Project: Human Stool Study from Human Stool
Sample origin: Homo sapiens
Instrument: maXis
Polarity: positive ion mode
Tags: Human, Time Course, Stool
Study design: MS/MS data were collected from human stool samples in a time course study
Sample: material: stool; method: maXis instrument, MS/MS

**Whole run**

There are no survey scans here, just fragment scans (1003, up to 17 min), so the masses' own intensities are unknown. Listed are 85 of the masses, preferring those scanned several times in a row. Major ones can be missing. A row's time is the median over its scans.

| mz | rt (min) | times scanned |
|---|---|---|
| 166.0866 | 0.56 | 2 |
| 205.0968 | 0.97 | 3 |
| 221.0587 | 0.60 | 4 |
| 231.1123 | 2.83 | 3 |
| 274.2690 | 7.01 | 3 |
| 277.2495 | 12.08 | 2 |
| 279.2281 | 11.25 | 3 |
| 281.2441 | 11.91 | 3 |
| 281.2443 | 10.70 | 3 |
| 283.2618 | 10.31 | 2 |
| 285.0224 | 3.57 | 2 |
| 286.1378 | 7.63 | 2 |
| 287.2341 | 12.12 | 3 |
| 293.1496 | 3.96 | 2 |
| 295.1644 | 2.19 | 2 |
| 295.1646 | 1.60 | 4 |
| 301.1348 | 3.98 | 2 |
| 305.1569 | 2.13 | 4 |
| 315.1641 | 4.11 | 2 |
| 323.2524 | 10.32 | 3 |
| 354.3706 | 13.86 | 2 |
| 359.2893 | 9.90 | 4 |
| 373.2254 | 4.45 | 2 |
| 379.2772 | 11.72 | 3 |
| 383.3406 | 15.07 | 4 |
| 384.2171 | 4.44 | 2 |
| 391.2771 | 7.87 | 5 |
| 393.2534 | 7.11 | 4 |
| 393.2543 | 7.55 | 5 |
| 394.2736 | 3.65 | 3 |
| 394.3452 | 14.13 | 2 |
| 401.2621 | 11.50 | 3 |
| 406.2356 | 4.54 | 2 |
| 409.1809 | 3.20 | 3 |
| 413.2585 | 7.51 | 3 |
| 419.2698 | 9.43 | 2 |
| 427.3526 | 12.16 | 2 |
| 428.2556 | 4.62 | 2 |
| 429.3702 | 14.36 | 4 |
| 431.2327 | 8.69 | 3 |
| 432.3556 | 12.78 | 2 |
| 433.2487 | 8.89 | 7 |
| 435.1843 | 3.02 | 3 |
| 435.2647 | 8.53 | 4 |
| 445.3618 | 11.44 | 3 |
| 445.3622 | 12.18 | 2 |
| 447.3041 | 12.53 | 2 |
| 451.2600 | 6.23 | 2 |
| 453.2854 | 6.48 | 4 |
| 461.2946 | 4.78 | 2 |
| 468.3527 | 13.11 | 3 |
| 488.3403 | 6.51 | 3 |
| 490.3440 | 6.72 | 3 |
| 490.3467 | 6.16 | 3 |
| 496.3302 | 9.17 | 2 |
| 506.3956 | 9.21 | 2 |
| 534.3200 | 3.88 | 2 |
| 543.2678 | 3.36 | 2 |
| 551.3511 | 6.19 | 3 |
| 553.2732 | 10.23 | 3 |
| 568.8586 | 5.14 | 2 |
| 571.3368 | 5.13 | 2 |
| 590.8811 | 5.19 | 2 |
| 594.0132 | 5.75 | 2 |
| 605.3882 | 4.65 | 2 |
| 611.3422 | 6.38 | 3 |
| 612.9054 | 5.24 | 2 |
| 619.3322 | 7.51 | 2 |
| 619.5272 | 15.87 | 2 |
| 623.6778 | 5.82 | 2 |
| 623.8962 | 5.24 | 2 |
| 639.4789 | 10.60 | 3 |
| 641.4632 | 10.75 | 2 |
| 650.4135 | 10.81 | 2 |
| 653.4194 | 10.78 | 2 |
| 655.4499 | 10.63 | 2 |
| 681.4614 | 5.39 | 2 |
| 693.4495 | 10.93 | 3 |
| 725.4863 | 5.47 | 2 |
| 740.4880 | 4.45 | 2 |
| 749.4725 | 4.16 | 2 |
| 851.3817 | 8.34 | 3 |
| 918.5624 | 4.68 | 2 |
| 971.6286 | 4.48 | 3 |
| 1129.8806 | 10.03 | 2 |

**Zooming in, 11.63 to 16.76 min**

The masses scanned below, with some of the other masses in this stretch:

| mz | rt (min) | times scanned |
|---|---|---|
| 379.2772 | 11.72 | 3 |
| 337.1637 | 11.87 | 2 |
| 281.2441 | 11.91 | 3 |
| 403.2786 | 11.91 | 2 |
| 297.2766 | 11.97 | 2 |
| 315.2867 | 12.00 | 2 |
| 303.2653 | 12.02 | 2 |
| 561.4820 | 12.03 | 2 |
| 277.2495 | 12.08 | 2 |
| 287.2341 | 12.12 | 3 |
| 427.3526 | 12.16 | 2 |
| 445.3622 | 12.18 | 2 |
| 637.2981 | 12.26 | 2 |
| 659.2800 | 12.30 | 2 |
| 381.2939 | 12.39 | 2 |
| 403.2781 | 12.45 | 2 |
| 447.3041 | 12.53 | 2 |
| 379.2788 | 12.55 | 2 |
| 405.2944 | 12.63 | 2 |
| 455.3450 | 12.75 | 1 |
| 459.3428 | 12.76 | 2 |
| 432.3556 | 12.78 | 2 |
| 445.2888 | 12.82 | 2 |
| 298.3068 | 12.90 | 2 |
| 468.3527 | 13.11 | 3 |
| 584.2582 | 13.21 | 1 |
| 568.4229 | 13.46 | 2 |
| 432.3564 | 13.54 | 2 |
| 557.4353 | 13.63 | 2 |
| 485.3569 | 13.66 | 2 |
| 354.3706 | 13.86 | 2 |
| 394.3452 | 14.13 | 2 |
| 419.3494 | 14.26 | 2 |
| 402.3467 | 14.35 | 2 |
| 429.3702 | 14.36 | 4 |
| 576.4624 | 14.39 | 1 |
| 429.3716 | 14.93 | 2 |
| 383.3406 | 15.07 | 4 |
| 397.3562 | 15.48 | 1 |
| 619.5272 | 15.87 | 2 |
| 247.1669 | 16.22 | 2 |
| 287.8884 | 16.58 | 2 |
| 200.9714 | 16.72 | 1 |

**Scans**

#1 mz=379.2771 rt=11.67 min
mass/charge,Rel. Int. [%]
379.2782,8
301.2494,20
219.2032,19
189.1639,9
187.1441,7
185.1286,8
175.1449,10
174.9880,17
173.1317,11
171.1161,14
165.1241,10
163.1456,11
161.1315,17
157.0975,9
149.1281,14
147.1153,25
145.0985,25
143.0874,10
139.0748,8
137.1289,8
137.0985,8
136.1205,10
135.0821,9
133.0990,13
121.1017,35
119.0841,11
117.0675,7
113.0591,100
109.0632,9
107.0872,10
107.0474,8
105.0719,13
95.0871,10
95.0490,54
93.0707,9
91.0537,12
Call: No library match. No formula scored well. Small ions: 107.0872 C8H11+, 95.0871 C7H11+, 93.0707 C7H9+.

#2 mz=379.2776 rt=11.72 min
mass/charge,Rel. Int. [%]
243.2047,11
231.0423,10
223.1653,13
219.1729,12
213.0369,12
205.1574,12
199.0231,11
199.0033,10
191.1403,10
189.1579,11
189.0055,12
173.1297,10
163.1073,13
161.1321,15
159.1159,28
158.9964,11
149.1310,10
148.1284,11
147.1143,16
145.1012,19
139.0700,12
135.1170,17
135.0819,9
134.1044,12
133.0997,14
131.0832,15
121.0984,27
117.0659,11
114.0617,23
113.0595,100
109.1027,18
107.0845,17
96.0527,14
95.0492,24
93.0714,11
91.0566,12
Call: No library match. Formula candidates: C18H39N2O6+ 0.11. Small ions: 109.1027 C8H13+, 93.0714 C7H9+.

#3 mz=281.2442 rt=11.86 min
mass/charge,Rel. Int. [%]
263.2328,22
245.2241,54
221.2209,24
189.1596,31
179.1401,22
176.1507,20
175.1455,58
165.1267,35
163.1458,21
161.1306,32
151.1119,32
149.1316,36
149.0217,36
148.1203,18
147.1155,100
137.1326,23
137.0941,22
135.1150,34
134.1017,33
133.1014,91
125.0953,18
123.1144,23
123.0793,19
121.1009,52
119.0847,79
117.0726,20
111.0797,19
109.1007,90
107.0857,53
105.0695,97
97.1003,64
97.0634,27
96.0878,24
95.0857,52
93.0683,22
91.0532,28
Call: Ion formula C18H33O2+; adduct and structure open. A better scan would help confirm this. Estimated probability 0.96.
Assigned peaks:
245.2241: C18H29+ (loss of 2 H2O)
165.1267: C11H17O+
151.1119: C10H15O+
149.1316: C11H17+
147.1155: C11H15+
137.1326: C10H17+
135.1150: C10H15+
133.1014: C10H13+
125.0953: C8H13O+
123.0793: C8H11O+
121.1009: C9H13+
119.0847: C9H11+
111.0797: C7H11O+
109.1007: C8H13+
107.0857: C8H11+
105.0695: C8H9+
97.1003: C7H13+
97.0634: C6H9O+
95.0857: C7H11+
93.0683: C7H9+
91.0532: C7H7+

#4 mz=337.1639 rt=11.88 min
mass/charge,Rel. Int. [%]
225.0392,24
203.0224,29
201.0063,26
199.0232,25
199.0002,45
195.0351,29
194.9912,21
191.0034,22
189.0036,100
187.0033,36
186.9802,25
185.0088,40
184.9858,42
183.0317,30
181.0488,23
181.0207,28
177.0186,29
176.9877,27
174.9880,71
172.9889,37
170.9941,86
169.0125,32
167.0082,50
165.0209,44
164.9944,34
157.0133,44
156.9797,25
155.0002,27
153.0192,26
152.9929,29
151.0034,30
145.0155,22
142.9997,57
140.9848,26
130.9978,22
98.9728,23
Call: Likely metal adduct ion. Estimated probability 0.62.

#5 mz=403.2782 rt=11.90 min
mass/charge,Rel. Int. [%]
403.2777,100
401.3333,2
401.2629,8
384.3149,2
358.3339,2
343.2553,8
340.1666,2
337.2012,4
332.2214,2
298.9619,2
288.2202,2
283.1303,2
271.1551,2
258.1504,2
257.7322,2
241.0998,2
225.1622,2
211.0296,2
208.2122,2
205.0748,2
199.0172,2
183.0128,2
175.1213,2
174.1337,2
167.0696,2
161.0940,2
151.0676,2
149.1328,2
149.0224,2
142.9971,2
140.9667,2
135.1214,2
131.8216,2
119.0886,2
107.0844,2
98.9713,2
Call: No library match. No formula scored well. Neutral losses: C2H4O2 to 343.2553. Small ions: 142.9971 C5H3O5+.

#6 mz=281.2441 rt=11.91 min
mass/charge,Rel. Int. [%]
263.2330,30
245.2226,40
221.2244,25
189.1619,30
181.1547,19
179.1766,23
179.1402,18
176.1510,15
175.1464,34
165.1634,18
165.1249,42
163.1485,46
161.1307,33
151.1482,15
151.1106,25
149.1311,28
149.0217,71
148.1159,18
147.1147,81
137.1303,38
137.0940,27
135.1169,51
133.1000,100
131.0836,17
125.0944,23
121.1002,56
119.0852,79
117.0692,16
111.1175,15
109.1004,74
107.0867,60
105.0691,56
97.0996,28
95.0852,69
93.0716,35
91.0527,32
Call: Likely formula C18H32O2 ([M+H]+, ion C18H33O2+). Estimated probability 0.80.
Assigned peaks:
221.2244: C16H29+ (loss of C2H4O2)
165.1634: C12H21+
163.1485: C12H19+
151.1482: C11H19+
151.1106: C10H15O+
149.1311: C11H17+
135.1169: C10H15+
133.1000: C10H13+
125.0944: C8H13O+
121.1002: C9H13+
119.0852: C9H11+
117.0692: C9H9+
111.1175: C8H15+
109.1004: C8H13+
107.0867: C8H11+
105.0691: C8H9+
97.0996: C7H13+
95.0852: C7H11+
93.0716: C7H9+
91.0527: C7H7+

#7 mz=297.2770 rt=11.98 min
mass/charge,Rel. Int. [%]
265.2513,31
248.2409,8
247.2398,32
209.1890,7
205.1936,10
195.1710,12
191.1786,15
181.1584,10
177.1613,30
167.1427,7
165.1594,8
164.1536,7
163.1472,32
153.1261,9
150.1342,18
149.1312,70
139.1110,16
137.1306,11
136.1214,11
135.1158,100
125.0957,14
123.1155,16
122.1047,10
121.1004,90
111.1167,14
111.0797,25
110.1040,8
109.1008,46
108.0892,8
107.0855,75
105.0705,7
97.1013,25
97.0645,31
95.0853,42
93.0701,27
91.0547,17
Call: A weak lead: FA 18:1 methyl ester, C19H36O2, [M+H]+. Estimated probability 0.57.
Assigned peaks:
265.2513: C18H33O+ (loss of CH4O)
247.2398: C18H31+
209.1890: C14H25O+ (loss of C5H12O)
181.1584: C12H21O+
167.1427: C11H19O+
163.1472: C12H19+
153.1261: C10H17O+
149.1312: C11H17+
139.1110: C9H15O+
137.1306: C10H17+
135.1158: C10H15+
125.0957: C8H13O+
123.1155: C9H15+
121.1004: C9H13+
111.1167: C8H15+
111.0797: C7H11O+
109.1008: C8H13+
107.0855: C8H11+
105.0705: C8H9+
97.1013: C7H13+
97.0645: C6H9O+
95.0853: C7H11+
93.0701: C7H9+
91.0547: C7H7+

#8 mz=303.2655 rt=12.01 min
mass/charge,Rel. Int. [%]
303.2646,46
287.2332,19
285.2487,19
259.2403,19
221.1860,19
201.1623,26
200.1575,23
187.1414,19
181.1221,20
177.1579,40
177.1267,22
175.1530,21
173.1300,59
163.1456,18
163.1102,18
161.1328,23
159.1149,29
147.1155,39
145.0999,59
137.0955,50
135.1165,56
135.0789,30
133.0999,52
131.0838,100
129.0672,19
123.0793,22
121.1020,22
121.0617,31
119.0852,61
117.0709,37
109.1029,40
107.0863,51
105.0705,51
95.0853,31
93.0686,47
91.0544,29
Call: Ion formula C21H35O+; adduct and structure open. A better scan would help confirm this. Estimated probability 0.96.
Assigned peaks:
259.2403: C19H31+ (loss of C2H4O)
201.1623: C15H21+
177.1267: C12H17O+
163.1102: C11H15O+
161.1328: C12H17+
147.1155: C11H15+
145.0999: C11H13+
137.0955: C9H13O+
135.1165: C10H15+
135.0789: C9H11O+
133.0999: C10H13+
131.0838: C10H11+
123.0793: C8H11O+
121.1020: C9H13+
119.0852: C9H11+
117.0709: C9H9+
109.1029: C8H13+
107.0863: C8H11+
105.0705: C8H9+
95.0853: C7H11+
93.0686: C7H9+
91.0544: C7H7+

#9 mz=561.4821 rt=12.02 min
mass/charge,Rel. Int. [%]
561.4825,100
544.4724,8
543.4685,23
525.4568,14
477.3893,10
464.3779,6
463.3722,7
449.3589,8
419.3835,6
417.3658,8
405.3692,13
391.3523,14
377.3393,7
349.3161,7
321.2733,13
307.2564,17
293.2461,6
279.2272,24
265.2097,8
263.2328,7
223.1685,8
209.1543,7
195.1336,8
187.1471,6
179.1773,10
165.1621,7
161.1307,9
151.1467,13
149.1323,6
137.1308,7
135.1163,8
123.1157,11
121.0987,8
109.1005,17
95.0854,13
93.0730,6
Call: Tentative composition C36H65O4+. A better scan would help confirm this.

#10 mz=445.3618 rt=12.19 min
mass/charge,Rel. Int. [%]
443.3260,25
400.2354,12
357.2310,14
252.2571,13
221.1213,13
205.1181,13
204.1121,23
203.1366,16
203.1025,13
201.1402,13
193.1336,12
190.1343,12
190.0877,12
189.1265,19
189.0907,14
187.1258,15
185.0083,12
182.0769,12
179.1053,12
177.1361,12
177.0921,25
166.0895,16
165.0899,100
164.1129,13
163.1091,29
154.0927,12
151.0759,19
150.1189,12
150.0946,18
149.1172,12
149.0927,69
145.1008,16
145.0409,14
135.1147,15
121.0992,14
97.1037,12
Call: Tentative composition C29H49O3+. A better scan would help confirm this. Much of the strong signal is not assigned to this ion.

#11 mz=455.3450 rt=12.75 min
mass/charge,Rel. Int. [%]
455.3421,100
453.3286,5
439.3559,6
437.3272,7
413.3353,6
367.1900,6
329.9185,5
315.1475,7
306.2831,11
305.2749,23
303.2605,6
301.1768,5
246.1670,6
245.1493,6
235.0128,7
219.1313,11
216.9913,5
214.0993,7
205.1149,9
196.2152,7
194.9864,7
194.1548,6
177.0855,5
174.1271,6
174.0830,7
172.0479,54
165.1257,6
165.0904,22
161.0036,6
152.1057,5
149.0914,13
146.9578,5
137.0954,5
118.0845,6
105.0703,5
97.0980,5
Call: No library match. No formula scored well. Neutral losses: C2H2O to 413.3353. Small ions: 118.0845 C5H12NO2+.

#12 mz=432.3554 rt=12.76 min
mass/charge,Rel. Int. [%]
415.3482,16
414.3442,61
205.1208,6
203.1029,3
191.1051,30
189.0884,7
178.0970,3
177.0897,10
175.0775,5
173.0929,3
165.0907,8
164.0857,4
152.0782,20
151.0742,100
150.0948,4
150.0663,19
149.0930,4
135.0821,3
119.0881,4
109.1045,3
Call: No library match. Formula candidates: C26H46N3O2+ 0.33. Neutral losses: H2O to 414.3442.

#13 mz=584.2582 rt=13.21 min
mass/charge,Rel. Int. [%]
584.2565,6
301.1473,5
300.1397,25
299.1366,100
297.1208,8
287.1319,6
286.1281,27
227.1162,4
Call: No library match. Formula candidates: C24H42NO15+ 0.09.

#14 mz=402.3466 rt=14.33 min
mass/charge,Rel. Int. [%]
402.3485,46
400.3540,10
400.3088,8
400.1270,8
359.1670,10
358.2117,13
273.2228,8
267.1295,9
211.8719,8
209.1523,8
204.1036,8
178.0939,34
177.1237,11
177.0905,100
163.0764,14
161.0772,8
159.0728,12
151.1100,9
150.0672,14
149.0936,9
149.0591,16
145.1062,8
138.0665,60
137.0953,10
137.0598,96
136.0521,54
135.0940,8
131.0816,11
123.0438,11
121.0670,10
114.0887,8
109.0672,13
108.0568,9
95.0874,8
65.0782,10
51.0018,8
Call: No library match. Formula candidates: C25H44N3O+ 0.22. Small ions: 95.0874 C7H11+.

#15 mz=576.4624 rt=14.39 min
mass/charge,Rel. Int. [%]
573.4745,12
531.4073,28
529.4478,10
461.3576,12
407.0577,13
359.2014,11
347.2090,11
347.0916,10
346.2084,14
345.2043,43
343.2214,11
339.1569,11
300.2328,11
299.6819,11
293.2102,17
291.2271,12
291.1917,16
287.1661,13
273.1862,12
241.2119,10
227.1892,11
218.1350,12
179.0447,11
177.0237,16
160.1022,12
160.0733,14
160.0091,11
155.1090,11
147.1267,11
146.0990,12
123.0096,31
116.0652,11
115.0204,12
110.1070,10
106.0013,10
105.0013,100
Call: Likely formula C32H62O5S ([M+NH4]+, ion C32H66NO5S+). Estimated probability 0.89. Likely class: Carboxylic acids and derivatives. A better scan would help confirm this.
Assigned peaks:
531.4073: C30H59O5S+ (loss of C2H7N)
293.2102: C18H29O3+
123.0096: C3H7O3S+
115.0204: C5H7OS+
105.0013: C3H5O2S+

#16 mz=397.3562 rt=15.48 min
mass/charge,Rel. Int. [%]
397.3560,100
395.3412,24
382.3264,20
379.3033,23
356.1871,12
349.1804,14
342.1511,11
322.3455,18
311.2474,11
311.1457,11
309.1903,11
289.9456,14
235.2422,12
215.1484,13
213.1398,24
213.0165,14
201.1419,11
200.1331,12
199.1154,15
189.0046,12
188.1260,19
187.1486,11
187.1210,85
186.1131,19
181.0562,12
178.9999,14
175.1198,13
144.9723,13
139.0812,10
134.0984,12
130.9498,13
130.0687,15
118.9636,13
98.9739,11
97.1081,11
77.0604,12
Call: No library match. Formula candidates: C27H45N2+ 0.14. Small ions: 77.0604 C3H9O2+.

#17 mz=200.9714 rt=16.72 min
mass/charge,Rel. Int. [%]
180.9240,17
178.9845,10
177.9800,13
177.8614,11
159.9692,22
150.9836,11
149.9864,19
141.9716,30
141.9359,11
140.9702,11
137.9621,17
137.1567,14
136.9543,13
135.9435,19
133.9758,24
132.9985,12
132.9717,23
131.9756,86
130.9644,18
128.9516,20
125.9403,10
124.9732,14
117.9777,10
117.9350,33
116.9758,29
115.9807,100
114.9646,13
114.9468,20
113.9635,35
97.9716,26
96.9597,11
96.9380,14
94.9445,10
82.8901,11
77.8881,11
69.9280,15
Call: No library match. No formula scored well. Neutral losses: CH2O2 + H2O to 136.9543, C2H5NO2 to 125.9403.

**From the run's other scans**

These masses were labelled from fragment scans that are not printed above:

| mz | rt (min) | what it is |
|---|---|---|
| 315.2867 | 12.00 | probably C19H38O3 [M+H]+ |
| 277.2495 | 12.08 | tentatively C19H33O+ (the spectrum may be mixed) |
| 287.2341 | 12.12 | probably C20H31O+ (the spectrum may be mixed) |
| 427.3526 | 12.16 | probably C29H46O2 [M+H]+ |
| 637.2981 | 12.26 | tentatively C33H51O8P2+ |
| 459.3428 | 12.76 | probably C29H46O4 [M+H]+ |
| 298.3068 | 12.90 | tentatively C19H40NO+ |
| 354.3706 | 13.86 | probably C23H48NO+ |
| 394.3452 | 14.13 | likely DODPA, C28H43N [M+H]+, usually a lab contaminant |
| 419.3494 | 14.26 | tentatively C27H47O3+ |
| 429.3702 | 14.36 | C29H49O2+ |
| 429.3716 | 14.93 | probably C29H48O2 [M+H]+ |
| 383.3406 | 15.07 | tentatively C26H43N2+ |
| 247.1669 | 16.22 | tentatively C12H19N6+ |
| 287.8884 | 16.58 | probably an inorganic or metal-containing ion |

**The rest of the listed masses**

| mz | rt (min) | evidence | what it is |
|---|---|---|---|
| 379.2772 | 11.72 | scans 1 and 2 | unlabelled |
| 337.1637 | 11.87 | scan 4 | probably a metal adduct ion |
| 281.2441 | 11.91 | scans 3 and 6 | probably C18H32O2 [M+H]+ |
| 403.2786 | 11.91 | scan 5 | unlabelled |
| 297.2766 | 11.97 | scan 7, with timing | tentatively FA 18:1 methyl ester, C19H36O2 [M+H]+, though it may just be [M+H-H2O]+ of the molecule that gives 315.2867 (C19H38O3) |
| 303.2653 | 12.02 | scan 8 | probably C21H35O+ |
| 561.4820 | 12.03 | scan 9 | tentatively C36H65O4+ |
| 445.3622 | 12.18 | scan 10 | tentatively C29H49O3+ (the spectrum may be mixed) |
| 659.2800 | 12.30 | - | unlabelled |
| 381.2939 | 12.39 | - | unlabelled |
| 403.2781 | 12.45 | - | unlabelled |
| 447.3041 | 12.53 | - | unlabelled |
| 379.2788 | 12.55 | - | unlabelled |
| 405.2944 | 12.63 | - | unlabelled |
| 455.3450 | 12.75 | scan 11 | unlabelled |
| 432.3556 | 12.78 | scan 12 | unlabelled |
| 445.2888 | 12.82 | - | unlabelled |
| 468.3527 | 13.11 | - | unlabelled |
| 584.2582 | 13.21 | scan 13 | unlabelled |
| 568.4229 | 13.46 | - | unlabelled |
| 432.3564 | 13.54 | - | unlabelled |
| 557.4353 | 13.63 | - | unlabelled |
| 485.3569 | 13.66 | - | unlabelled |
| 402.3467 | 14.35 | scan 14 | unlabelled |
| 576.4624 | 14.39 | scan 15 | probably C32H62O5S [M+NH4]+ |
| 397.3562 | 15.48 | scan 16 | unlabelled |
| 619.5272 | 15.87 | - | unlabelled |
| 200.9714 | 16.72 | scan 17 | unlabelled |